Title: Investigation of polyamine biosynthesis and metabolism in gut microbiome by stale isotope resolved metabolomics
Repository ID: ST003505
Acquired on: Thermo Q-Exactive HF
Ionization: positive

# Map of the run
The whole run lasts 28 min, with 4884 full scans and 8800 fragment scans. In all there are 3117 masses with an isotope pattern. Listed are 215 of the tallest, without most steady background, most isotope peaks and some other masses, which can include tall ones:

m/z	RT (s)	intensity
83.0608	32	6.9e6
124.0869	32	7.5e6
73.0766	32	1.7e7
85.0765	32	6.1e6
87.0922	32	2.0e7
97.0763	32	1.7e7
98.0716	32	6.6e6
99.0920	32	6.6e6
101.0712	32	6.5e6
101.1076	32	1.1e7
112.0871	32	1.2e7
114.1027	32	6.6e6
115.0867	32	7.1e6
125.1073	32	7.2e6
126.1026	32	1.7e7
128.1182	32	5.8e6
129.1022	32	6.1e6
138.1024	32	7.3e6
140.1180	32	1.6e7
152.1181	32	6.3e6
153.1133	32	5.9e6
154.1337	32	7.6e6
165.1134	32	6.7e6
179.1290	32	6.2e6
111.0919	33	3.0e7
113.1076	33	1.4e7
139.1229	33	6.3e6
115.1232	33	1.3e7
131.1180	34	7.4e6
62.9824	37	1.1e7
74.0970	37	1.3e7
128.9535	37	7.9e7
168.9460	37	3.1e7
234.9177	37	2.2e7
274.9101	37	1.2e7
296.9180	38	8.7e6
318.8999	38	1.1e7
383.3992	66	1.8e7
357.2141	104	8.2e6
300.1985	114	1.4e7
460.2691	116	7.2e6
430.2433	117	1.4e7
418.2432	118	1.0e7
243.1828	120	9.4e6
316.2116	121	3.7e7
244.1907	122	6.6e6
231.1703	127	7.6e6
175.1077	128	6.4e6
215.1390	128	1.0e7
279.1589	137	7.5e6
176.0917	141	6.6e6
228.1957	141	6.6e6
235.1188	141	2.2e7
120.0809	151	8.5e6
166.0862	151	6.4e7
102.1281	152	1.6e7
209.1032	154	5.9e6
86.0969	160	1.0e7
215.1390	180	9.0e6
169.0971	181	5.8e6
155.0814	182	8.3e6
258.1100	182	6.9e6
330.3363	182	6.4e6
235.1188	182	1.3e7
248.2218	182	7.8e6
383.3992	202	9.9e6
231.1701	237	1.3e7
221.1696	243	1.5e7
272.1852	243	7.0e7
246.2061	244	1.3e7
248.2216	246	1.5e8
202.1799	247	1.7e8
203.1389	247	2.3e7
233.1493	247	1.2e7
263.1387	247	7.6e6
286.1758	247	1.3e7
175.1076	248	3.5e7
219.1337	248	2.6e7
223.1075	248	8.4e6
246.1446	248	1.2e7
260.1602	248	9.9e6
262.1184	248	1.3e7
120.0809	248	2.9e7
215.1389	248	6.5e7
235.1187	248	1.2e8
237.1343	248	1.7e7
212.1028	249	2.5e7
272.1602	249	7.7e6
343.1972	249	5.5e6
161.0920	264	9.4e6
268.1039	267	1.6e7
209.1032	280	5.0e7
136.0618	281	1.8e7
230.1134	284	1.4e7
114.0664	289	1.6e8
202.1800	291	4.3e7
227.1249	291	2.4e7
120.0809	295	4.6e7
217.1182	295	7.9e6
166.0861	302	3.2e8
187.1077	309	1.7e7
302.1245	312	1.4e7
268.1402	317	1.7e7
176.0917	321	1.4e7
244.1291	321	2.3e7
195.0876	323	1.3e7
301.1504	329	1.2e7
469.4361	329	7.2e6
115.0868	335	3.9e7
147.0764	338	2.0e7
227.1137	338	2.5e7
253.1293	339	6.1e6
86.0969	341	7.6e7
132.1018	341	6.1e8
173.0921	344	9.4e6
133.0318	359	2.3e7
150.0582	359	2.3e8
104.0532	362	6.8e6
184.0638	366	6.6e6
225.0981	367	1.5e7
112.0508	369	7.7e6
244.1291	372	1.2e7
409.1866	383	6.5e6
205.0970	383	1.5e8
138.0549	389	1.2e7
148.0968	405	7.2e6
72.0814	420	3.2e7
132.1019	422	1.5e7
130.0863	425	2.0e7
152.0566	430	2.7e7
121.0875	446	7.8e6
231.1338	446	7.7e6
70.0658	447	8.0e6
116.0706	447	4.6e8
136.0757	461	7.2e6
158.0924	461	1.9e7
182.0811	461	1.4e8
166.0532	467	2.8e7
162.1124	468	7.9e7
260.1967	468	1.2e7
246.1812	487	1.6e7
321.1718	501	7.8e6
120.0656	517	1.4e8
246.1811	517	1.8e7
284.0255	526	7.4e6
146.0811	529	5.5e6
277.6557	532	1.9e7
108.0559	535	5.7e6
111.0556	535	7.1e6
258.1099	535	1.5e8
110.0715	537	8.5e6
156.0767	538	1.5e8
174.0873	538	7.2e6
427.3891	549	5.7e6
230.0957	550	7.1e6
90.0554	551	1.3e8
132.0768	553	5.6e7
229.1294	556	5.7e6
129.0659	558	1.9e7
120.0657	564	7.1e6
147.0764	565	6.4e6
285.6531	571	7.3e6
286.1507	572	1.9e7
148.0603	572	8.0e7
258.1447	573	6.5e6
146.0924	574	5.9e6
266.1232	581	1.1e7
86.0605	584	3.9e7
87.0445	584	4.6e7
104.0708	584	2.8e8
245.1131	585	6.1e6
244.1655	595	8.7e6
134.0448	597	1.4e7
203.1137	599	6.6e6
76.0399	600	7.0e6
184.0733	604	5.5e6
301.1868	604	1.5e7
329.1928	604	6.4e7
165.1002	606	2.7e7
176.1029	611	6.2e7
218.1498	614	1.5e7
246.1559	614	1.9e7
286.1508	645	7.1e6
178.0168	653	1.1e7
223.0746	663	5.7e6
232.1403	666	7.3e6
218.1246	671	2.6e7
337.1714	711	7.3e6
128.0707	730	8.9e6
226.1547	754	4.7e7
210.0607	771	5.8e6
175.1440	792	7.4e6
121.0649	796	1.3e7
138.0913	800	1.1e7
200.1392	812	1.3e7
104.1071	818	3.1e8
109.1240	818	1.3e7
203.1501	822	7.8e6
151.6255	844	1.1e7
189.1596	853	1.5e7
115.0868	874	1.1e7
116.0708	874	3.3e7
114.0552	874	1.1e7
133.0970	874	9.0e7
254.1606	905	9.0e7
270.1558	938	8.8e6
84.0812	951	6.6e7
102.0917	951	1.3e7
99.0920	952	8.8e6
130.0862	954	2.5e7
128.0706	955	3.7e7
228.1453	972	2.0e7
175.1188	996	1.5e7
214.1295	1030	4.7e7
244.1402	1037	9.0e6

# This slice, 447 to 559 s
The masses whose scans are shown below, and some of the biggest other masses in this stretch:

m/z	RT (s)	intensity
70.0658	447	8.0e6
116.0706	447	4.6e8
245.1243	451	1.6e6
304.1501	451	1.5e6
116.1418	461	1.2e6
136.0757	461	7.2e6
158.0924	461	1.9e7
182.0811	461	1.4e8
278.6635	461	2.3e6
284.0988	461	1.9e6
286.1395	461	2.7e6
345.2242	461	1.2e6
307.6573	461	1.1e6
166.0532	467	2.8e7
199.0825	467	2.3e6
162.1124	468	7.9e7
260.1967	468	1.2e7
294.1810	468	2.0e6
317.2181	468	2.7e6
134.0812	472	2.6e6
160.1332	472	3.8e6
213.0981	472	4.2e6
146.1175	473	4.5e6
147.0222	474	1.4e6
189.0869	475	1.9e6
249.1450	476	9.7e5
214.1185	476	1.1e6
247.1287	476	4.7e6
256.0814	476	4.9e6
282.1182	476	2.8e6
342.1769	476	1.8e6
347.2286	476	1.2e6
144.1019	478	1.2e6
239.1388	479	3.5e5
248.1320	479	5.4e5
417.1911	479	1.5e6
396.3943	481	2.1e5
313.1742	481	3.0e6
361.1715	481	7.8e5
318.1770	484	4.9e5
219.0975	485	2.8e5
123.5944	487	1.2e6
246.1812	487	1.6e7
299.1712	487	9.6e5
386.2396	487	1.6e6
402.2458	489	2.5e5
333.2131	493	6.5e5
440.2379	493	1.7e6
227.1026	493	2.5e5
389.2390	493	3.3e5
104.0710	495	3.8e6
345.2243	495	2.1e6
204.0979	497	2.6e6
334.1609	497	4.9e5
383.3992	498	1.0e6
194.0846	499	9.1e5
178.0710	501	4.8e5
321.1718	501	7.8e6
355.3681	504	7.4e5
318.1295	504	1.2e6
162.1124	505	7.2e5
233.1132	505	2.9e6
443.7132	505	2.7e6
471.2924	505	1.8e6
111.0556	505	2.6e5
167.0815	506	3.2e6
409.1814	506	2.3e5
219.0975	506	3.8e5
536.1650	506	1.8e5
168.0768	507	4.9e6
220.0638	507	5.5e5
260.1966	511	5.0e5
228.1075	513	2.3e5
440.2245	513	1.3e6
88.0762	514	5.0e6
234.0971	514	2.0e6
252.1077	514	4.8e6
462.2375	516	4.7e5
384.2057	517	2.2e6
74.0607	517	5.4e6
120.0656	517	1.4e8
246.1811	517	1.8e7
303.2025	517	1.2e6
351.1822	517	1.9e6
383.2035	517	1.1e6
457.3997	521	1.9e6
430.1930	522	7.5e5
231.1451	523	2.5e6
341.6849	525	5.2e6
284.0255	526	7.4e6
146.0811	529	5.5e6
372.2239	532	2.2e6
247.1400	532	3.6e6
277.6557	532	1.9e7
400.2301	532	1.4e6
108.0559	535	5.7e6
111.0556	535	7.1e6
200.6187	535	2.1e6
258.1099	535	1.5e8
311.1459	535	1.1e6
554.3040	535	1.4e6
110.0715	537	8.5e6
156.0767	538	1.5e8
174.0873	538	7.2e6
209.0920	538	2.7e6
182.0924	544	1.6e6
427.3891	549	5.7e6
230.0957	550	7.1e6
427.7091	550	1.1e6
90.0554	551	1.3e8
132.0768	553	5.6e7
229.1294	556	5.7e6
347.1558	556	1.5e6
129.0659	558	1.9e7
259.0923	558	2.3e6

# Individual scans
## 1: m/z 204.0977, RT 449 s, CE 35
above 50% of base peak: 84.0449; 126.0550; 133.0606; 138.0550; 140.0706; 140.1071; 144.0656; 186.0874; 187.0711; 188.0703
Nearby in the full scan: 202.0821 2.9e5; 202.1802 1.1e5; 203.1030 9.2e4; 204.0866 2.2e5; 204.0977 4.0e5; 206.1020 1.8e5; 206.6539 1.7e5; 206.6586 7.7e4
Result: C7H14N3O4+; most likely C7H13N3O4 as [M+H]+. No structure assigned.
Assigned peaks: m/z 84.0449 C4H6NO+ loss of C3H8N2O3; m/z 126.0550 C6H8NO2+ loss of CH6N2O2; m/z 133.0606 C4H9N2O3+ loss of C3H5NO; m/z 144.0656 C6H10NO3+ loss of CH4N2O; m/z 186.0874 C7H12N3O3+ loss of H2O; m/z 187.0711 C7H11N2O4+ loss of NH3

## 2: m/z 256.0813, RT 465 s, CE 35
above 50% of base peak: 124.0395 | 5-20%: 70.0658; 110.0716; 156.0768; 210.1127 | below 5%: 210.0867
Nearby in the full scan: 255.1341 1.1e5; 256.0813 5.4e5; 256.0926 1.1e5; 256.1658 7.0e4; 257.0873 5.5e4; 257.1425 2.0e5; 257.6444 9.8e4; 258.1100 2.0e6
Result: The ion is C11H14NO6+.
Assigned peaks: m/z 70.0658 C4H8N+ loss of C7H6O6; m/z 124.0395 C6H6NO2+ loss of C5H8O4

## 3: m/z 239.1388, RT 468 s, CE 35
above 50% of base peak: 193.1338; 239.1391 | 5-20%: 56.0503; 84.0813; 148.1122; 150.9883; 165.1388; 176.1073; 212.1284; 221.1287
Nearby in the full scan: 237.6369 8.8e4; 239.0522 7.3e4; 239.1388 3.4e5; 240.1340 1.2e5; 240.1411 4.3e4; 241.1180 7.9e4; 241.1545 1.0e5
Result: The ion is C12H19N2O3+.
Assigned peaks: m/z 56.0503 C3H6N+ loss of C9H13NO3; m/z 84.0813 C5H10N+ loss of C7H9NO3; m/z 148.1122 C10H14N+ loss of C2H5NO3; m/z 165.1388 C10H17N2+ loss of C2H2O3; m/z 176.1073 C11H14NO+ loss of CH5NO2; m/z 193.1338 C11H17N2O+ loss of CH2O2; m/z 212.1284 C11H18NO3+ loss of HCN; m/z 221.1287 C12H17N2O2+ loss of H2O; m/z 239.1391 C12H19N2O3+ (precursor)
Possible structures for C12H18N2O3 [M+H]+ (probability): O=C(O)C1C2CNCC(C2)C2CCCC(=O)N21, p=4%; 2-amino-6-(2-formyl-5-methylpyrrol-1-yl)hexanoic acid, Cc1ccc(C=O)n1CCCCC(N)C(=O)O (in silico), p=4%; O=C(O)C1CC2(CN1)CC1(CCCC1)NC2=O, p=3%; other, p=89%

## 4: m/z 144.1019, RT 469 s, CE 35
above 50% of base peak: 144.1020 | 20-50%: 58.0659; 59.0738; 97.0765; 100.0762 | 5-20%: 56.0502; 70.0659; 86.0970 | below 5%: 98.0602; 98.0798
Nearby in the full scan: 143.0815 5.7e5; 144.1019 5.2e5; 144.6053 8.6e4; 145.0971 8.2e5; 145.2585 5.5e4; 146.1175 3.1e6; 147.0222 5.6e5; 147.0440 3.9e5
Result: The ion is C7H14NO2+.
Assigned peaks: m/z 56.0502 C3H6N+ loss of C4H8O2; m/z 58.0659 C3H8N+ loss of C4H6O2; m/z 70.0659 C4H8N+ loss of C3H6O2; m/z 86.0970 C5H12N+ loss of C2H2O2; m/z 98.0602 C5H8NO+ loss of C2H6O; m/z 100.0762 C5H10NO+ loss of C2H4O; m/z 144.1020 C7H14NO2+ (precursor)
Possible structures for C7H14NO2 [M]+ (probability): (2-ethenoxy-2-oxoethyl)-trimethylazanium, C=COC(=O)C[N+](C)(C)C, p=14%; trimethyl-(2-oxooxolan-3-yl)azanium, C[N+](C)(C)C1CCOC1=O, p=10%; CC(=O)C(=O)C[N+](C)(C)C (in silico), p=10%; other, p=66%

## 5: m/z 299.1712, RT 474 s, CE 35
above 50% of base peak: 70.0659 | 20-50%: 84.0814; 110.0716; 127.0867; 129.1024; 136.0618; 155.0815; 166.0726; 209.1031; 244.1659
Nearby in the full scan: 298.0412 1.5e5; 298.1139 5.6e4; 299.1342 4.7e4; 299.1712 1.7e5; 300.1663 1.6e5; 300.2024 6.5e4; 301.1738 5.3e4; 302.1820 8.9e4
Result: Tentative composition C13H23N4O4+.
Assigned peaks: m/z 70.0659 C4H8N+; m/z 84.0814 C5H10N+; m/z 110.0716 C5H8N3+ loss of C8H15NO4; m/z 127.0867 C6H11N2O+ loss of C7H12N2O3; m/z 129.1024 C6H13N2O+ loss of C7H10N2O3; m/z 136.0618 C4H10NO4+ loss of C9H13N3; m/z 155.0815 C7H11N2O2+ loss of C6H12N2O2; m/z 209.1031 C9H13N4O2+ loss of C4H10O2; m/z 244.1659 C11H22N3O3+ loss of C2HNO

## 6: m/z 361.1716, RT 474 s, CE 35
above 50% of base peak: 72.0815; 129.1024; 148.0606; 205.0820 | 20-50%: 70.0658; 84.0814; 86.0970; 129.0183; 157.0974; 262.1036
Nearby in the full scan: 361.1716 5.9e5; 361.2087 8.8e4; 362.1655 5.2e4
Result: C14H25N4O7+; most likely C14H24N4O7 as [M+H]+. No structure assigned. Likely class: Polypeptides.
Assigned peaks: m/z 70.0658 C4H8N+; m/z 72.0815 C4H10N+; m/z 84.0814 C5H10N+; m/z 86.0970 C5H12N+; m/z 129.0183 C5H5O4+; m/z 129.1024 C6H13N2O+; m/z 148.0606 C5H10NO4+; m/z 157.0974 C7H13N2O2+; m/z 205.0820 C7H13N2O5+ loss of C7H12N2O2; m/z 262.1036 C9H16N3O6+ loss of C5H9NO
Possible structures for C14H24N4O7 [M+H]+ (probability): CC(C)C(N)C(=O)NCC(=O)NCC(=O)NC(CCC(=O)O)C(=O)O (in silico), p=15%; other, p=85%

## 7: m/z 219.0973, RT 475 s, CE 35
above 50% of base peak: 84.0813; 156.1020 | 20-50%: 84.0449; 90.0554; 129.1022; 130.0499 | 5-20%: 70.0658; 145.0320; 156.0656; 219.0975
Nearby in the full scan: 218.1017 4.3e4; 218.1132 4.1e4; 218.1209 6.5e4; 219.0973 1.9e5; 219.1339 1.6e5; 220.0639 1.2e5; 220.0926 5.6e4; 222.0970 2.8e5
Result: C8H15N2O5+; most likely C8H14N2O5 as [M+H]+. No structure assigned. Likely class: Carboxylic acids and derivatives.
Assigned peaks: m/z 70.0658 C4H8N+ loss of C4H7NO5; m/z 84.0449 C4H6NO+ loss of C4H9NO4; m/z 84.0813 C5H10N+ loss of C3H5NO5; m/z 90.0554 C3H8NO2+ loss of C5H7NO3; m/z 129.1022 C6H13N2O+ loss of C2H2O4; m/z 130.0499 C5H8NO3+ loss of C3H7NO2; m/z 156.0656 C7H10NO3+ loss of CH5NO2; m/z 219.0975 C8H15N2O5+ (precursor)
Possible structures for C8H14N2O5 [M+H]+ (probability): CC(NC(=O)CCC(N)C(=O)O)C(=O)O, p=11%; other, p=89%

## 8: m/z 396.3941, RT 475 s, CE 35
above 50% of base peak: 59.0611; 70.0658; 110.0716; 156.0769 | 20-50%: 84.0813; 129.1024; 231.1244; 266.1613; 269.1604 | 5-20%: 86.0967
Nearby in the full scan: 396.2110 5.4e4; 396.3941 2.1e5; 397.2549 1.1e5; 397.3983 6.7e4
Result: By mass alone: 156.0769 C6H10N3O2+, 129.1024 C6H13N2O+, 110.0716 C5H8N3+, 86.0967 C5H12N+, 84.0813 C5H10N+, 70.0658 C4H8N+. Possible markers: 110.0716 (histidine immonium), 86.0967 (leucine or isoleucine immonium), 84.0813 (lysine or pipecolate immonium).

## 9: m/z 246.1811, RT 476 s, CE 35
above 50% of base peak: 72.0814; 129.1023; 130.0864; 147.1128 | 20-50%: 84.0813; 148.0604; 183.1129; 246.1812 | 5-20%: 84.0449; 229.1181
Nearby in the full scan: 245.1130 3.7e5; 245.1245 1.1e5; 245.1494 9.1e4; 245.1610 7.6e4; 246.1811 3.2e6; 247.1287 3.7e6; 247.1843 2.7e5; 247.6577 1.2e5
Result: The ion is C11H24N3O3+. Likely class: Carboxylic acids and derivatives.
Assigned peaks: m/z 72.0814 C4H10N+ loss of C7H14N2O3; m/z 84.0449 C4H6NO+ loss of C7H18N2O2; m/z 84.0813 C5H10N+ loss of C6H14N2O3; m/z 129.1023 C6H13N2O+ loss of C5H11NO2; m/z 130.0864 C6H12NO2+ loss of C5H12N2O; m/z 147.1128 C6H15N2O2+ loss of C5H9NO; m/z 183.1129 C9H15N2O2+; m/z 246.1812 C11H24N3O3+ (precursor)

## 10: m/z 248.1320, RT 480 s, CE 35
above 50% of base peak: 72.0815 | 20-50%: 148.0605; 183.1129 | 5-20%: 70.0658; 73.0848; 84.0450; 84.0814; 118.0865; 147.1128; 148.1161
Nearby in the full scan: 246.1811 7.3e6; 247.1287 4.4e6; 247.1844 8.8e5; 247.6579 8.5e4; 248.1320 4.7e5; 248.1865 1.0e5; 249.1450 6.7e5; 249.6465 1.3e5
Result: Tentative composition C10H19N2O5+. The selected precursor is its M+1 isotope peak.

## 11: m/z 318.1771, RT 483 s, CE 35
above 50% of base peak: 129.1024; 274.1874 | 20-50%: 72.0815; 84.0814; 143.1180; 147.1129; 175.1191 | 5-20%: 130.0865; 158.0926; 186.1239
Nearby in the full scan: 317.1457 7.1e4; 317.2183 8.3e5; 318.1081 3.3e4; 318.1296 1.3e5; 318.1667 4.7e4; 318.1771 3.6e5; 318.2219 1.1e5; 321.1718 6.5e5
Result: Tentative composition C12H24N5O5+. This ion alone may not settle the call.
Assigned peaks: m/z 72.0815 C4H10N+; m/z 84.0814 C5H10N+; m/z 129.1024 C6H13N2O+ loss of C6H11N3O4; m/z 130.0865 C6H12NO2+ loss of C6H12N4O3; m/z 143.1180 C7H15N2O+ loss of C5H9N3O4; m/z 147.1129 C6H15N2O2+ loss of C6H9N3O3; m/z 158.0926 C6H12N3O2+ loss of C6H12N2O3; m/z 175.1191 C6H15N4O2+ loss of C6H9NO3; m/z 186.1239 C8H16N3O2+ loss of C4H8N2O3; m/z 274.1874 C11H24N5O3+ loss of CO2

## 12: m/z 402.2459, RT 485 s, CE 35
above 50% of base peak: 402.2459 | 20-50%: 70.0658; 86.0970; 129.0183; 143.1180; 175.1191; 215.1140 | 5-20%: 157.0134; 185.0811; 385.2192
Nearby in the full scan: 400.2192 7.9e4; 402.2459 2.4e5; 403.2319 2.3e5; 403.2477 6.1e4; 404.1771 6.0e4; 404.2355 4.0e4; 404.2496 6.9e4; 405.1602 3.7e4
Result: Tentative composition C16H32N7O5+.
Assigned peaks: m/z 70.0658 C4H8N+; m/z 86.0970 C5H12N+; m/z 129.0183 C5H5O4+; m/z 143.1180 C7H15N2O+; m/z 157.0134 C6H5O5+; m/z 175.1191 C6H15N4O2+; m/z 185.0811 C9H13O4+; m/z 215.1140 C8H15N4O3+ loss of C8H17N3O2; m/z 385.2192 C16H29N6O5+ loss of NH3; m/z 402.2459 C16H32N7O5+ (precursor)
Possible structures for C16H31N7O5 [M+H]+ (probability): Ile-Asn-Arg, CCC(C)C(N)C(=O)NC(CC(N)=O)C(=O)NC(CCCN=C(N)N)C(=O)O, p=19%; leucylasparagylarginine, CC(C)CC(N)C(=O)NC(CC(N)=O)C(=O)NC(CCCN=C(N)N)C(=O)O, p=5%; asparagylisoleucylarginine, CCC(C)C(NC(=O)C(N)CC(N)=O)C(=O)NC(CCCN=C(N)N)C(=O)O, p=4%; other, p=72%

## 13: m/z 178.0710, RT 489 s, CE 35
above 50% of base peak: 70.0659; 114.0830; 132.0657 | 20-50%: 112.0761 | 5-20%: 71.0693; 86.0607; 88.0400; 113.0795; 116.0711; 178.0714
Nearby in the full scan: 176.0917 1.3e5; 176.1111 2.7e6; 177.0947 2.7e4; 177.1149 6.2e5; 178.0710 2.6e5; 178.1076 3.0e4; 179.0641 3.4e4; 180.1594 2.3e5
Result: C6H12NO5+; most likely C6H11NO5 as [M+H]+. No structure assigned. Likely class: Carboxylic acids and derivatives.
Assigned peaks: m/z 70.0659 C4H8N+ loss of C2H4O5; m/z 86.0607 C4H8NO+ loss of C2H4O4; m/z 88.0400 C3H6NO2+ loss of C3H6O3; m/z 116.0711 C5H10NO2+ loss of CH2O3; m/z 132.0657 C5H10NO3+ loss of CH2O2; m/z 178.0714 C6H12NO5+ (precursor)
Possible structures for C6H11NO5 [M+H]+ (probability): 2-(carboxymethylamino)-3-hydroxybutanoic acid, CC(O)C(NCC(=O)O)C(=O)O, p=13%; N-(2-hydroxyethyl)iminodiacetic acid, O=C(O)CN(CCO)CC(=O)O, p=4%; CC(NC(CO)C(=O)O)C(=O)O (in silico), p=3%; other, p=80%

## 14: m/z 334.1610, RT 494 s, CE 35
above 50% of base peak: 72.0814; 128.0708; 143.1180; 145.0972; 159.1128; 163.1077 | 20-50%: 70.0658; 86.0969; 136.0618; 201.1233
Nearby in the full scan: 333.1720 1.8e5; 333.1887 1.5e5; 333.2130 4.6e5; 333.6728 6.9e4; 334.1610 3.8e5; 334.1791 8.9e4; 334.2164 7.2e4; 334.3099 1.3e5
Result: Tentative composition C13H24N3O7+. The call may need more than this one scan. The spectrum may be mixed.
Assigned peaks: m/z 70.0658 C4H8N+; m/z 72.0814 C4H10N+; m/z 86.0969 C5H12N+; m/z 128.0708 C6H10NO2+; m/z 143.1180 C7H15N2O+ loss of C6H9NO6; m/z 145.0972 C6H13N2O2+ loss of C7H11NO5; m/z 159.1128 C7H15N2O2+ loss of C6H9NO5; m/z 163.1077 C6H15N2O3+ loss of C7H9NO4; m/z 201.1233 C9H17N2O3+ loss of C4H7NO4
Possible structures for C13H23N3O7 [M+H]+ (probability): Ser-Val-Glu, CC(C)C(NC(=O)C(N)CO)C(=O)NC(CCC(=O)O)C(=O)O, p=33%; other, p=67%

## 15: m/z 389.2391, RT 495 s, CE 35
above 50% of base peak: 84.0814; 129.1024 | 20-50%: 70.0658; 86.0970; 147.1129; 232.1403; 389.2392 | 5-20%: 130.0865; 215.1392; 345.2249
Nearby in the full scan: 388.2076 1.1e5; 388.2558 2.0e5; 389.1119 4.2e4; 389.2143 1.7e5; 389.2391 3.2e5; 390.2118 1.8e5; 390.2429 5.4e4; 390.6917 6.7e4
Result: C17H33N4O6+; most likely C17H32N4O6 as [M+H]+. No structure assigned. This scan alone may not settle the call.
Assigned peaks: m/z 70.0658 C4H8N+; m/z 84.0814 C5H10N+; m/z 86.0970 C5H12N+; m/z 129.1024 C6H13N2O+; m/z 130.0865 C6H12NO2+; m/z 147.1129 C6H15N2O2+; m/z 215.1392 C10H19N2O3+ loss of C7H14N2O3; m/z 389.2392 C17H33N4O6+ (precursor)

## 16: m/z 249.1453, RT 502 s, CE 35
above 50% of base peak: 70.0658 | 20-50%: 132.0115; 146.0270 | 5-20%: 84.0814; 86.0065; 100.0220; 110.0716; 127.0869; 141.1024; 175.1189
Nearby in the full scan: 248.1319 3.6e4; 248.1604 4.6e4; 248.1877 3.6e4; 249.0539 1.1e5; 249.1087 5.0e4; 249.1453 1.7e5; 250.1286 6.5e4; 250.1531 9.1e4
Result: By mass alone: 141.1024 C7H13N2O+, 127.0869 C6H11N2O+, 110.0716 C5H8N3+, 84.0814 C5H10N+, 70.0658 C4H8N+. Possible markers: 70.0658 (proline immonium). Formula candidates: C11H25N2S2+ 0.15.

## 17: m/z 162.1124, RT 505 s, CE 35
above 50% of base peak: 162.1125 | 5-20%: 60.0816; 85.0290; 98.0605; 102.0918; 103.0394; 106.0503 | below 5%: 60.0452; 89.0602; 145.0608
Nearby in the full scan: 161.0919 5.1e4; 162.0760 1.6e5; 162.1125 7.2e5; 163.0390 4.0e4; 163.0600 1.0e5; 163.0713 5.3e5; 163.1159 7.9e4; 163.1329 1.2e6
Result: The ion is C7H16NO3+.
Assigned peaks: m/z 60.0452 C2H6NO+ loss of C5H10O2; m/z 60.0816 C3H10N+ loss of C4H6O3; m/z 85.0290 C4H5O2+; m/z 89.0602 C4H9O2+ loss of C3H7NO; m/z 98.0605 C5H8NO+; m/z 102.0918 C5H12NO+ loss of C2H4O2; m/z 103.0394 C4H7O3+ loss of C3H9N; m/z 106.0503 C3H8NO3+ loss of C4H8; m/z 162.1125 C7H16NO3+ (precursor)

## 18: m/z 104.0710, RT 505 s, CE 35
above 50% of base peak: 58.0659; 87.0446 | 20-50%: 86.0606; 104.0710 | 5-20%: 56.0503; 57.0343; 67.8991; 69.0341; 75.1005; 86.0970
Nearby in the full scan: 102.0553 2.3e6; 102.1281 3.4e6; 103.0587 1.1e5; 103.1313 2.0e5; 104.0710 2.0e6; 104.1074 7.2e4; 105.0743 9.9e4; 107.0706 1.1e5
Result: C4H10NO2+; most likely C4H9NO2 as [M+H]+. No structure assigned.
Assigned peaks: m/z 56.0503 C3H6N+ loss of CH4O2; m/z 57.0343 C3H5O+ loss of CH5NO; m/z 58.0659 C3H8N+ loss of CH2O2; m/z 69.0341 C4H5O+ loss of H2O + NH3; m/z 86.0606 C4H8NO+ loss of H2O; m/z 87.0446 C4H7O2+ loss of NH3; m/z 104.0710 C4H10NO2+ (precursor)

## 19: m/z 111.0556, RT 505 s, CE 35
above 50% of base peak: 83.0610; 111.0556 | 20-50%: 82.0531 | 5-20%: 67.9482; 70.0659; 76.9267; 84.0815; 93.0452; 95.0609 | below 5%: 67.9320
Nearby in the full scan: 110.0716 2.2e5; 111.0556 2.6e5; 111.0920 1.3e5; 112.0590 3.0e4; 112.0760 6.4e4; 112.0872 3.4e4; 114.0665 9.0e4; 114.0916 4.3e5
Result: C5H7N2O+; most likely C5H6N2O as [M+H]+. No structure assigned. Likely class: Azoles.
Assigned peaks: m/z 83.0610 C4H7N2+ loss of CO; m/z 93.0452 C5H5N2+ loss of H2O; m/z 111.0556 C5H7N2O+ (precursor)
Possible structures for C5H6N2O [M+H]+ (probability): Imidazole-4-acetaldehyde, O=CCc1c[nH]cn1, p=50%; other, p=50%

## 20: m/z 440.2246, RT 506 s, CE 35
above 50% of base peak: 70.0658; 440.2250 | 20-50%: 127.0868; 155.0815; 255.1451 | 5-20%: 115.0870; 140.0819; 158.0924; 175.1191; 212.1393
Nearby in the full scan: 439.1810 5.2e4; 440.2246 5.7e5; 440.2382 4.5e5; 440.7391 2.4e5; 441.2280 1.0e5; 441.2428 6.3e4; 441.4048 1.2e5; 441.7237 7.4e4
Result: C18H30N7O6+; most likely C18H29N7O6 as [M+H]+. No structure assigned. Likely class: Polypeptides. This scan alone may not settle the call. The spectrum may be mixed.
Assigned peaks: m/z 70.0658 C4H8N+; m/z 115.0870 C5H11N2O+; m/z 127.0868 C6H11N2O+; m/z 140.0819 C6H10N3O+; m/z 155.0815 C7H11N2O2+; m/z 158.0924 C6H12N3O2+; m/z 175.1191 C6H15N4O2+; m/z 212.1393 C10H18N3O2+; m/z 255.1451 C11H19N4O3+ loss of C7H11N3O3; m/z 440.2250 C18H30N7O6+ (precursor)
Possible structures for C18H29N7O6 [M+H]+ (probability): N=C(N)NCCCC(NC(=O)C1CCCN1C(=O)CNC(=O)C1CCC(=O)N1)C(=O)O (in silico), p=10%; other, p=90%

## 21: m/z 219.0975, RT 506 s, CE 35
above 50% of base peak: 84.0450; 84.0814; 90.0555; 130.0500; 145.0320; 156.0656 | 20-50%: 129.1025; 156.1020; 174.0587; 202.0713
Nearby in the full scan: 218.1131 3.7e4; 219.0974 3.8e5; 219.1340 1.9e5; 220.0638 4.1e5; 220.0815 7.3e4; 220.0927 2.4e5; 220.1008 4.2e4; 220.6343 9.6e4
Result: C8H15N2O5+; most likely C8H14N2O5 as [M+H]+. No structure assigned. Likely class: Carboxylic acids and derivatives.
Assigned peaks: m/z 84.0450 C4H6NO+ loss of C4H9NO4; m/z 84.0814 C5H10N+ loss of C3H5NO5; m/z 90.0555 C3H8NO2+ loss of C5H7NO3; m/z 129.1025 C6H13N2O+ loss of C2H2O4; m/z 130.0500 C5H8NO3+ loss of C3H7NO2; m/z 156.0656 C7H10NO3+ loss of CH5NO2; m/z 202.0713 C8H12NO5+ loss of NH3
Possible structures for C8H14N2O5 [M+H]+ (probability): CC(NC(=O)CCC(N)C(=O)O)C(=O)O, p=11%; other, p=89%

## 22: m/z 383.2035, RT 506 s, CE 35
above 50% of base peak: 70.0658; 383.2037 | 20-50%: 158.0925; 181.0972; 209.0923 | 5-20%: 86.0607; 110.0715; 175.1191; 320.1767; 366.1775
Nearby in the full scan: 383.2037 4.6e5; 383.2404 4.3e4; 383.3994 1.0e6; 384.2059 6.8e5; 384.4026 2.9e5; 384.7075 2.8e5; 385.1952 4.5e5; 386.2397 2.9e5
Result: By mass alone: 158.0925 C6H12N3O2+, 110.0715 C5H8N3+, 86.0607 C4H8NO+, 70.0658 C4H8N+. Possible markers: 110.0715 (histidine immonium), 70.0658 (proline immonium). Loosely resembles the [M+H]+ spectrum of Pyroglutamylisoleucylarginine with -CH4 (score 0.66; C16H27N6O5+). The spectrum may be mixed.

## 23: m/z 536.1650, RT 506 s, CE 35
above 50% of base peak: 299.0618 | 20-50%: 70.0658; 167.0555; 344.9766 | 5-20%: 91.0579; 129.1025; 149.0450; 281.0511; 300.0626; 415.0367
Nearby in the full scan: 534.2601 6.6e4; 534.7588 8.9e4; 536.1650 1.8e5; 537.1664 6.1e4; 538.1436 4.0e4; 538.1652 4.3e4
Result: By mass alone: 149.0450 C5H9O5+, 129.1025 C6H13N2O+.

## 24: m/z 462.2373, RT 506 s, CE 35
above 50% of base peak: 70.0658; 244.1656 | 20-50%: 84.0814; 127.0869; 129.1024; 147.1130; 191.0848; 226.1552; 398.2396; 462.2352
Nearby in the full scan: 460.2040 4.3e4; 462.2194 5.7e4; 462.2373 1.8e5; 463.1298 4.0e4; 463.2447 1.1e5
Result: By mass alone: 147.1130 C6H15N2O2+, 129.1024 C6H13N2O+, 127.0869 C6H11N2O+, 84.0814 C5H10N+, 70.0658 C4H8N+. Possible markers: 84.0814 (lysine or pipecolate immonium), 70.0658 (proline immonium).

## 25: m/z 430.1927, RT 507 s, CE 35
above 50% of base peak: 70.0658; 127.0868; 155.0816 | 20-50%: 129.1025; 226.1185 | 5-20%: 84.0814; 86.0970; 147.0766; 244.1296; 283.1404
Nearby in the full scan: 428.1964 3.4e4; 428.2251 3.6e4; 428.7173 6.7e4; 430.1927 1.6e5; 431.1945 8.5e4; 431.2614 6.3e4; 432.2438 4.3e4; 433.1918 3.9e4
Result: By mass alone: 155.0816 C7H11N2O2+, 147.0766 C5H11N2O3+, 129.1025 C6H13N2O+, 127.0868 C6H11N2O+, 86.0970 C5H12N+, 84.0814 C5H10N+.

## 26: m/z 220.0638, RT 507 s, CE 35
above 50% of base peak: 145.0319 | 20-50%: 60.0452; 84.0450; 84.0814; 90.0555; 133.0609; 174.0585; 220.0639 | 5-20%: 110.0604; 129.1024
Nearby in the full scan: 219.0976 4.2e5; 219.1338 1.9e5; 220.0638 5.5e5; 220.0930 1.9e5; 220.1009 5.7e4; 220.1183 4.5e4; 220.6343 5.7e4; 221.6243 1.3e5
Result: Tentative composition C8H14NO4S+. The call may need more than this one scan.
Assigned peaks: m/z 60.0452 C2H6NO+ loss of C6H8O3S; m/z 84.0450 C4H6NO+ loss of C4H8O3S; m/z 84.0814 C5H10N+ loss of C3H4O4S; m/z 90.0555 C3H8NO2+ loss of C5H6O2S; m/z 110.0604 C6H8NO+ loss of C2H6O3S; m/z 145.0319 C6H9O2S+ loss of C2H5NO2; m/z 174.0585 C7H12NO2S+ loss of CH2O2; m/z 220.0639 C8H14NO4S+ (precursor)
Possible structures for C8H13NO4S [M+H]+ (probability): 5-ethoxycarbonylthiomorpholine-3-carboxylic acid, CCOC(=O)C1CSCC(C(=O)O)N1, p=13%; other, p=87%

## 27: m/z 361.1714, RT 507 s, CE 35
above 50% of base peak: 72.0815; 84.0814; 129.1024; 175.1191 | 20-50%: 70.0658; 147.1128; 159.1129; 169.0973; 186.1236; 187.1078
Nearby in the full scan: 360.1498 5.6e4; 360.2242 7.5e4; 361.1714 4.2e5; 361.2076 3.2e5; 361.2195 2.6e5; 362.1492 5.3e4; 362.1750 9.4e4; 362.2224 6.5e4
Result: Tentatively Val-Asn-Glu, CC(C)C(N)C(=O)NC(CC(N)=O)C(=O)NC(CCC(=O)O)C(=O)O or a related isomer (C14H24N4O7, [M+H]+). The spectrum may be mixed.
Assigned peaks: m/z 70.0658 C4H8N+; m/z 72.0815 C4H10N+; m/z 84.0814 C5H10N+; m/z 129.1024 C6H13N2O+; m/z 147.1128 C6H15N2O2+; m/z 159.1129 C7H15N2O2+; m/z 169.0973 C8H13N2O2+ loss of C6H12N2O5; m/z 175.1191 C6H15N4O2+ loss of C8H10O5; m/z 186.1236 C8H16N3O2+ loss of C6H9NO5; m/z 187.1078 C8H15N2O3+ loss of C6H10N2O4
Possible structures for C14H24N4O7 [M+H]+ (probability): Val-Asn-Glu, CC(C)C(N)C(=O)NC(CC(N)=O)C(=O)NC(CCC(=O)O)C(=O)O, p=14%; other, p=86%

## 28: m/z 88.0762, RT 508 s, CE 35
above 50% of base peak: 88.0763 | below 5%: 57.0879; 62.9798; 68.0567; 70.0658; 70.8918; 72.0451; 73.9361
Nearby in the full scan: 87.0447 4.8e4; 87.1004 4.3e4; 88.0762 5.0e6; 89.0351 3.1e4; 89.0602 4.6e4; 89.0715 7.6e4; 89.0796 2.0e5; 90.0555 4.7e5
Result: Losses from the precursor: H2O to 70.0658. By mass alone: 70.0658 C4H8N+. Possible markers: 70.0658 (proline immonium).

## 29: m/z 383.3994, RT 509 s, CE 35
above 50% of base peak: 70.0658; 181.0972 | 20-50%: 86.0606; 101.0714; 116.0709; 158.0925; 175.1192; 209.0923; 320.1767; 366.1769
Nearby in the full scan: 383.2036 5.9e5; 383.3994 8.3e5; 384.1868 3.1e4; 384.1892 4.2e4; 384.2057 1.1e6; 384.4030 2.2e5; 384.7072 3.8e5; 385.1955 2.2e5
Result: Tentative composition C24H51N2O+. This ion alone may not settle the call.

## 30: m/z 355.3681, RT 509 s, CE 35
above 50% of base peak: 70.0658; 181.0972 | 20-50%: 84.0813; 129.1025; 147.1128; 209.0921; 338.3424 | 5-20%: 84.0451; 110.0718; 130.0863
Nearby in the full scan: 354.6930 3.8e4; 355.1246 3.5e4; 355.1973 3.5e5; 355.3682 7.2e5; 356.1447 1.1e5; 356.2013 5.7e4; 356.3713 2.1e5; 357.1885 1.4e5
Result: A weak lead: FA 22:1 amide, C22H43NO, [M+NH4]+. This ion alone may not settle the call.
Assigned peaks: m/z 70.0658 C4H8N+; m/z 84.0451 C4H6NO+; m/z 84.0813 C5H10N+; m/z 129.1025 C6H13N2O+; m/z 338.3424 C22H44NO+ loss of NH3

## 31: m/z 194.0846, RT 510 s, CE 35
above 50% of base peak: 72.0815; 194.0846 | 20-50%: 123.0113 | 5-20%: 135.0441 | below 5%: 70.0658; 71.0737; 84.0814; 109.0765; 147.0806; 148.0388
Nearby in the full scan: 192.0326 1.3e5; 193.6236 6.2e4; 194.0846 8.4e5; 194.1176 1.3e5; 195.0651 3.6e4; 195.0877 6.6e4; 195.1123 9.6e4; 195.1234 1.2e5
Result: Tentative composition C7H16NO3S+.
Assigned peaks: m/z 70.0658 C4H8N+ loss of C3H8O3S; m/z 72.0815 C4H10N+ loss of C3H6O3S; m/z 84.0814 C5H10N+ loss of C2H6O3S; m/z 123.0113 C3H7O3S+ loss of C4H9N; m/z 194.0846 C7H16NO3S+ (precursor)

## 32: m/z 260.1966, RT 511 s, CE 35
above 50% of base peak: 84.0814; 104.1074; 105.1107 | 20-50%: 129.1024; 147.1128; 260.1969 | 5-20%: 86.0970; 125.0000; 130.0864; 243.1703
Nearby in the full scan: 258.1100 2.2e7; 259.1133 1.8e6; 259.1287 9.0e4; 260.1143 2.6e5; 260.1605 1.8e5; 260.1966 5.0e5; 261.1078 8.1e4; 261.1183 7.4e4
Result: Tentatively H-Lys-Leu-OH, CC(C)CC(NC(=O)C(N)CCCCN)C(=O)O or a related isomer (C12H25N3O3, [M+H]+). Likely class: Carboxylic acids and derivatives. This scan alone may not settle the call. The spectrum may be mixed.
Assigned peaks: m/z 84.0814 C5H10N+ loss of C7H16N2O3; m/z 86.0970 C5H12N+ loss of C7H14N2O3; m/z 104.1074 C5H14NO+ loss of C7H12N2O2; m/z 129.1024 C6H13N2O+ loss of C6H13NO2; m/z 130.0864 C6H12NO2+ loss of C6H14N2O; m/z 147.1128 C6H15N2O2+ loss of C6H11NO; m/z 243.1703 C12H23N2O3+ loss of NH3; m/z 260.1969 C12H26N3O3+ (precursor)

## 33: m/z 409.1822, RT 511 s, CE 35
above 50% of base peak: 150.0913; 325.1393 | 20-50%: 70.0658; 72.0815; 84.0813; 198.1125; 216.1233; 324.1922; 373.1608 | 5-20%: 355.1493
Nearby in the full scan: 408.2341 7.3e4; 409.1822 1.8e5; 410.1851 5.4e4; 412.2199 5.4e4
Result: By mass alone: 150.0913 C9H12NO+, 84.0813 C5H10N+, 72.0815 C4H10N+, 70.0658 C4H8N+. Possible markers: 84.0813 (lysine or pipecolate immonium), 70.0658 (proline immonium).

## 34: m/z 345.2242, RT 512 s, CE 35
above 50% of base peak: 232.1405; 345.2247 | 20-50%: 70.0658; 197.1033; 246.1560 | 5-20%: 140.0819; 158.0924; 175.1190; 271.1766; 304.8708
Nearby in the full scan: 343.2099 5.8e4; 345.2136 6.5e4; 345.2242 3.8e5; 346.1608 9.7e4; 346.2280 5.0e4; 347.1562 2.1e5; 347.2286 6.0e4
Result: Tentatively Gly-Arg-Ile, CCC(C)C(NC(=O)C(CCCN=C(N)N)NC(=O)CN)C(=O)O or a related isomer (C14H28N6O4, [M+H]+). Likely class: Polypeptides.
Assigned peaks: m/z 70.0658 C4H8N+; m/z 140.0819 C6H10N3O+; m/z 158.0924 C6H12N3O2+ loss of C8H17N3O2; m/z 175.1190 C6H15N4O2+ loss of C8H14N2O2; m/z 197.1033 C8H13N4O2+ loss of C6H16N2O2; m/z 232.1405 C8H18N5O3+ loss of C6H11NO; m/z 246.1560 C9H20N5O3+ loss of C5H9NO; m/z 271.1766 C12H23N4O3+ loss of C2H6N2O; m/z 345.2247 C14H29N6O4+ (precursor)

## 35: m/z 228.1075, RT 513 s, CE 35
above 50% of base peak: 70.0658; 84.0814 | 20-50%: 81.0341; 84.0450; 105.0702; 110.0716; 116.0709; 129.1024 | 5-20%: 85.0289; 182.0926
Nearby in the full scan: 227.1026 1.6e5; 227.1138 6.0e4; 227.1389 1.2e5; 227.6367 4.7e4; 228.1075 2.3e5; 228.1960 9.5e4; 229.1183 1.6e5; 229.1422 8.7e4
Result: Tentative composition C7H18NO7+.
Assigned peaks: m/z 70.0658 C4H8N+; m/z 81.0341 C5H5O+; m/z 84.0450 C4H6NO+; m/z 84.0814 C5H10N+; m/z 85.0289 C4H5O2+; m/z 116.0709 C5H10NO2+

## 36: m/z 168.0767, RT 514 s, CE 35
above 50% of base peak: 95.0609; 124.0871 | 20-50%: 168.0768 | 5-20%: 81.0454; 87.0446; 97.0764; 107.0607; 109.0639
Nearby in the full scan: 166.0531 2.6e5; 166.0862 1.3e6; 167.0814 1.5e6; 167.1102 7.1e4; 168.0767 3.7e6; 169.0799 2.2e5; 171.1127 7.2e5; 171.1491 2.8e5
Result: [M+H]+ of C7H9N3O2, probably Spinacine, O=C(O)C1Cc2[nH]cnc2CN1.
Assigned peaks: m/z 81.0454 C4H5N2+ loss of C3H5NO2; m/z 87.0446 C4H7O2+ loss of C3H3N3; m/z 95.0609 C5H7N2+ loss of C2H3NO2; m/z 97.0764 C5H9N2+ loss of C2HNO2; m/z 107.0607 C6H7N2+ loss of CH3NO2; m/z 124.0871 C6H10N3+ loss of CO2; m/z 168.0768 C7H10N3O2+ (precursor)
Possible structures for C7H9N3O2 [M+H]+ (probability): Spinacine, O=C(O)C1Cc2[nH]cnc2CN1, p=76%; other, p=24%

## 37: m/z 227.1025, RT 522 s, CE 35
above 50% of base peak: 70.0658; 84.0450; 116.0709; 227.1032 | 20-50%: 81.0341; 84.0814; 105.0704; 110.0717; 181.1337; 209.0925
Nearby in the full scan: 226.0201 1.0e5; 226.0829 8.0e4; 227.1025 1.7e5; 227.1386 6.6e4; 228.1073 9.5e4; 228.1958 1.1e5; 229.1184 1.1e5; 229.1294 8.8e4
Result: Losses from the precursor: H2O to 209.0925. By mass alone: 116.0709 C5H10NO2+, 110.0717 C5H8N3+, 84.0814 C5H10N+, 84.0450 C4H6NO+, 81.0341 C5H5O+, 70.0658 C4H8N+. Possible markers: 110.0717 (histidine immonium), 84.0814 (lysine or pipecolate immonium), 84.0450 (glutamate or glutamine fragment).

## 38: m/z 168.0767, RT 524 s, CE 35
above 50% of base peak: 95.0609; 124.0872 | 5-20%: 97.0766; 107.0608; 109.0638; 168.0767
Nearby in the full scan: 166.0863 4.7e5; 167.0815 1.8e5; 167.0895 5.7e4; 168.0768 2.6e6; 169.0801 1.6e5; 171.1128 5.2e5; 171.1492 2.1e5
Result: [M+H]+ of C7H9N3O2, probably Spinacine, O=C(O)C1Cc2[nH]cnc2CN1.
Assigned peaks: m/z 95.0609 C5H7N2+ loss of C2H3NO2; m/z 97.0766 C5H9N2+ loss of C2HNO2; m/z 107.0608 C6H7N2+ loss of CH3NO2; m/z 124.0872 C6H10N3+ loss of CO2; m/z 168.0767 C7H10N3O2+ (precursor)
Possible structures for C7H9N3O2 [M+H]+ (probability): Spinacine, O=C(O)C1Cc2[nH]cnc2CN1, p=76%; other, p=24%

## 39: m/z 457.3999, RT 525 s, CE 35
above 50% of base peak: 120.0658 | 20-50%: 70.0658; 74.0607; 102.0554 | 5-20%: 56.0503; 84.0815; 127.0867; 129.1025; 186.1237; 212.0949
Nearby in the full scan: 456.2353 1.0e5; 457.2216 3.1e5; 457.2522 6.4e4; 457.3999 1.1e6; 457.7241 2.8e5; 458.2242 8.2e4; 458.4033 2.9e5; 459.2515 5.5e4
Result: By mass alone: 129.1025 C6H13N2O+, 127.0867 C6H11N2O+, 120.0658 C4H10NO3+, 102.0554 C4H8NO2+, 84.0815 C5H10N+, 74.0607 C3H8NO+.

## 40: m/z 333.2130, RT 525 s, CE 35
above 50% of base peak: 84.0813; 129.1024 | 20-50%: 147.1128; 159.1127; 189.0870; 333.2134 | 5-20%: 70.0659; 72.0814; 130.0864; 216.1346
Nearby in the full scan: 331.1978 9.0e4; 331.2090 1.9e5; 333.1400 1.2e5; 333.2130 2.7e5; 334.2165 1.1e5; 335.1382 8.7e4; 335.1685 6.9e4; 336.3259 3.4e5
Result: By mass alone: 159.1127 C7H15N2O2+, 147.1128 C6H15N2O2+, 130.0864 C6H12NO2+, 129.1024 C6H13N2O+, 84.0813 C5H10N+, 72.0814 C4H10N+. Possible markers: 84.0813 (lysine or pipecolate immonium). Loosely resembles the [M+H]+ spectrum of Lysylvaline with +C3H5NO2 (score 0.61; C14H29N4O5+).

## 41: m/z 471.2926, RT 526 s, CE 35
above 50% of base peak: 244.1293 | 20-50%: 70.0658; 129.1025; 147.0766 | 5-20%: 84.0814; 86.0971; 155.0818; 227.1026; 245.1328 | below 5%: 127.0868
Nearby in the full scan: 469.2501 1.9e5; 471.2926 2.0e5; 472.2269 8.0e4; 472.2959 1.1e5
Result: By mass alone: 155.0818 C7H11N2O2+, 147.0766 C5H11N2O3+, 129.1025 C6H13N2O+, 86.0971 C5H12N+, 84.0814 C5H10N+, 70.0658 C4H8N+. Possible markers: 70.0658 (proline immonium).

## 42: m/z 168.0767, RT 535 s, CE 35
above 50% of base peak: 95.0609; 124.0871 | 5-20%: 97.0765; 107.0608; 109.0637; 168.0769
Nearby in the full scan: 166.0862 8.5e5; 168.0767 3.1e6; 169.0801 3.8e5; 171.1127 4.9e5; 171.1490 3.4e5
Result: [M+H]+ of C7H9N3O2, probably Spinacine, O=C(O)C1Cc2[nH]cnc2CN1.
Assigned peaks: m/z 95.0609 C5H7N2+ loss of C2H3NO2; m/z 97.0765 C5H9N2+ loss of C2HNO2; m/z 107.0608 C6H7N2+ loss of CH3NO2; m/z 124.0871 C6H10N3+ loss of CO2; m/z 168.0769 C7H10N3O2+ (precursor)
Possible structures for C7H9N3O2 [M+H]+ (probability): Spinacine, O=C(O)C1Cc2[nH]cnc2CN1, p=76%; other, p=24%

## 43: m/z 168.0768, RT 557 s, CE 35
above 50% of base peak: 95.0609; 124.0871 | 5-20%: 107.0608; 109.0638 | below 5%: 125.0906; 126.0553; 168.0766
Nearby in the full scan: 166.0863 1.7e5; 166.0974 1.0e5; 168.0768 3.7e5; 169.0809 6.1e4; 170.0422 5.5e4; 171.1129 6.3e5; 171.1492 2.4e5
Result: [M+H]+ of C7H9N3O2, probably Spinacine, O=C(O)C1Cc2[nH]cnc2CN1.
Assigned peaks: m/z 95.0609 C5H7N2+ loss of C2H3NO2; m/z 107.0608 C6H7N2+ loss of CH3NO2; m/z 124.0871 C6H10N3+ loss of CO2; m/z 126.0553 C6H8NO2+ loss of CH2N2; m/z 168.0766 C7H10N3O2+ (precursor)
Possible structures for C7H9N3O2 [M+H]+ (probability): Spinacine, O=C(O)C1Cc2[nH]cnc2CN1, p=76%; other, p=24%

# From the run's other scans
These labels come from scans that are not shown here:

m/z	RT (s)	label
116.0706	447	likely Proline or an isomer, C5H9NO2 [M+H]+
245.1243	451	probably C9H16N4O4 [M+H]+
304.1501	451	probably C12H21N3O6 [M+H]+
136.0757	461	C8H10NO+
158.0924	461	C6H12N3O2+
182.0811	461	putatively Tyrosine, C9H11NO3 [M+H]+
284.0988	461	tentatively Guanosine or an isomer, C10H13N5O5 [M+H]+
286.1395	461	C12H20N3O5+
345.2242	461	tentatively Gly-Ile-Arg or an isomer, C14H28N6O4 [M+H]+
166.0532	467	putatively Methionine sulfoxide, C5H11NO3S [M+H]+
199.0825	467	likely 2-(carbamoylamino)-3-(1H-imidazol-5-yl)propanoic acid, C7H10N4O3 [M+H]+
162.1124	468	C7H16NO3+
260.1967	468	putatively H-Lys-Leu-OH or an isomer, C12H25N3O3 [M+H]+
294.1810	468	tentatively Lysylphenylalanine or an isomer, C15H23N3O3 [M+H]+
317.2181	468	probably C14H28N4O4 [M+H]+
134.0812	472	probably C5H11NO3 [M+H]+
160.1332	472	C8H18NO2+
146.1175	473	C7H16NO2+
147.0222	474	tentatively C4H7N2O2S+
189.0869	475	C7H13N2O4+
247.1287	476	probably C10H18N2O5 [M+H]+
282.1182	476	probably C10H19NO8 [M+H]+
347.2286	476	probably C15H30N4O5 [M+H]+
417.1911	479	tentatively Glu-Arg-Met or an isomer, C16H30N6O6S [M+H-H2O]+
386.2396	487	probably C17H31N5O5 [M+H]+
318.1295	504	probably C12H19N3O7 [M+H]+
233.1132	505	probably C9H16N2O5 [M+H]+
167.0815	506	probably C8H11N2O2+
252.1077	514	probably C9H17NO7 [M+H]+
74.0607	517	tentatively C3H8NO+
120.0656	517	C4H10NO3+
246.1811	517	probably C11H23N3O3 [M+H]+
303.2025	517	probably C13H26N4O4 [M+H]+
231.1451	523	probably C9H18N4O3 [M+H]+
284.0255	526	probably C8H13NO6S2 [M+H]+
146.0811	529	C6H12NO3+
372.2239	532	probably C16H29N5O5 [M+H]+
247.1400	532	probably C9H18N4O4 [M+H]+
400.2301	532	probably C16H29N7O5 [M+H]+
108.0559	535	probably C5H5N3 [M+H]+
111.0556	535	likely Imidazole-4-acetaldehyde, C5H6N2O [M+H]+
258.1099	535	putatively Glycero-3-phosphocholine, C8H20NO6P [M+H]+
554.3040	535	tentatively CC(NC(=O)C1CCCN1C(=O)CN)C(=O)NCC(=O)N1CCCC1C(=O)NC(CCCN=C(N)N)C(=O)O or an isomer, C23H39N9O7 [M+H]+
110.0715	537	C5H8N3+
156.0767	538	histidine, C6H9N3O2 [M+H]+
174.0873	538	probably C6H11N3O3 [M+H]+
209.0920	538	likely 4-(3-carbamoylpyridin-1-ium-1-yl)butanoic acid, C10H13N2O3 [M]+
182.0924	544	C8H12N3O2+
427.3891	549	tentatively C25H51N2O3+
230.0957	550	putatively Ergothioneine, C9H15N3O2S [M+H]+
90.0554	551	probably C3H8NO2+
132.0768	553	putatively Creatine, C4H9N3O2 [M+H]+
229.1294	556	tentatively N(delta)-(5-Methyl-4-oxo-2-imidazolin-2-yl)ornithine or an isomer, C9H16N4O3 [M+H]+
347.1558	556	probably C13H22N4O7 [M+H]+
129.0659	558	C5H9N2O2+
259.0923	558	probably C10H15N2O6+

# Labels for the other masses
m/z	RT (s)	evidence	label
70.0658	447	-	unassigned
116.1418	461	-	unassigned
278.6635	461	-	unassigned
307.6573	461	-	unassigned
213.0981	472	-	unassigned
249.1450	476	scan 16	unassigned
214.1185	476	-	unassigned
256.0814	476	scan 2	C11H14NO6+
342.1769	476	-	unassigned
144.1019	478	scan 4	C7H14NO2+
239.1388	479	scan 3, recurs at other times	C12H19N2O3+ (perhaps background, or a peak's tail)
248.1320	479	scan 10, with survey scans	probably an isotope peak of 247.1287
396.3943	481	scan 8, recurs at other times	unassigned (perhaps background, or a peak's tail)
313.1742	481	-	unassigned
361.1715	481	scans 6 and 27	tentatively Val-Asn-Glu or an isomer, C14H24N4O7 [M+H]+ (the spectrum may be mixed)
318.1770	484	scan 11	tentatively C12H24N5O5+
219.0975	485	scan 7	probably C8H14N2O5 [M+H]+
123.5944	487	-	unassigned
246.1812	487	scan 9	C11H24N3O3+
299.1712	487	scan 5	tentatively C13H23N4O4+
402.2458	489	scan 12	tentatively C16H32N7O5+
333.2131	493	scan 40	unassigned
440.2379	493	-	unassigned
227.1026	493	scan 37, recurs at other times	unassigned (perhaps background, or a peak's tail)
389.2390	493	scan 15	probably C17H32N4O6 [M+H]+
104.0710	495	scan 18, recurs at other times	probably C4H9NO2 [M+H]+ (perhaps background, or a peak's tail)
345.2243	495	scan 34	tentatively Gly-Arg-Ile or an isomer, C14H28N6O4 [M+H]+
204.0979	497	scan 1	probably C7H13N3O4 [M+H]+
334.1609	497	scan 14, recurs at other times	tentatively C13H24N3O7+ (the spectrum may be mixed) (perhaps background, or a peak's tail)
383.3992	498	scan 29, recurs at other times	tentatively C24H51N2O+ (perhaps background, or a peak's tail)
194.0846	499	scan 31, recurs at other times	tentatively C7H16NO3S+ (perhaps background, or a peak's tail)
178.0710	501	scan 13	probably C6H11NO5 [M+H]+
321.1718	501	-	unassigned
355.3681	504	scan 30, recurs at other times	tentatively FA 22:1 amide, C22H43NO [M+NH4]+, usually a lab contaminant (perhaps background, or a peak's tail)
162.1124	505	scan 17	C7H16NO3+
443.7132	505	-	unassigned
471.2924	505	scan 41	unassigned
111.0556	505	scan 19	probably C5H6N2O [M+H]+
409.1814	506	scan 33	unassigned
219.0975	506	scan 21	probably C8H14N2O5 [M+H]+
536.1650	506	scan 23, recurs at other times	unassigned (perhaps background, or a peak's tail)
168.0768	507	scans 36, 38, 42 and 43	likely Spinacine, C7H9N3O2 [M+H]+
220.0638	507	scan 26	tentatively C8H14NO4S+
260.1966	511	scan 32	tentatively H-Lys-Leu-OH or an isomer, C12H25N3O3 [M+H]+ (the spectrum may be mixed)
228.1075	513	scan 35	tentatively C7H18NO7+
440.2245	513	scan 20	probably C18H29N7O6 [M+H]+ (the spectrum may be mixed)
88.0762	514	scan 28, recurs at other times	unassigned (perhaps background, or a peak's tail)
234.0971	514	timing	probably [M+H-H2O]+ of the molecule that gives 252.1077 (C9H17NO7)
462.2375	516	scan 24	unassigned
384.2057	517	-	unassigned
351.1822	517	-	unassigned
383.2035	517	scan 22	unassigned
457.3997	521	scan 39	unassigned
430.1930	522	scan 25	unassigned
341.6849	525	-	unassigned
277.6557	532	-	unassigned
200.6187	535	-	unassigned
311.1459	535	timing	probably [2M+H]+ of the molecule that gives 156.0767 (histidine)
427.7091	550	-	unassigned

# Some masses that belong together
- At 514 s, 2 masses probably come from one molecule, C9H17NO7: 252.1077 [M+H]+ and 234.0971 [M+H-H2O]+.
- At 538 s, 2 masses probably come from one molecule, histidine (C6H9N3O2): 156.0767 [M+H]+ and 311.1459 [2M+H]+.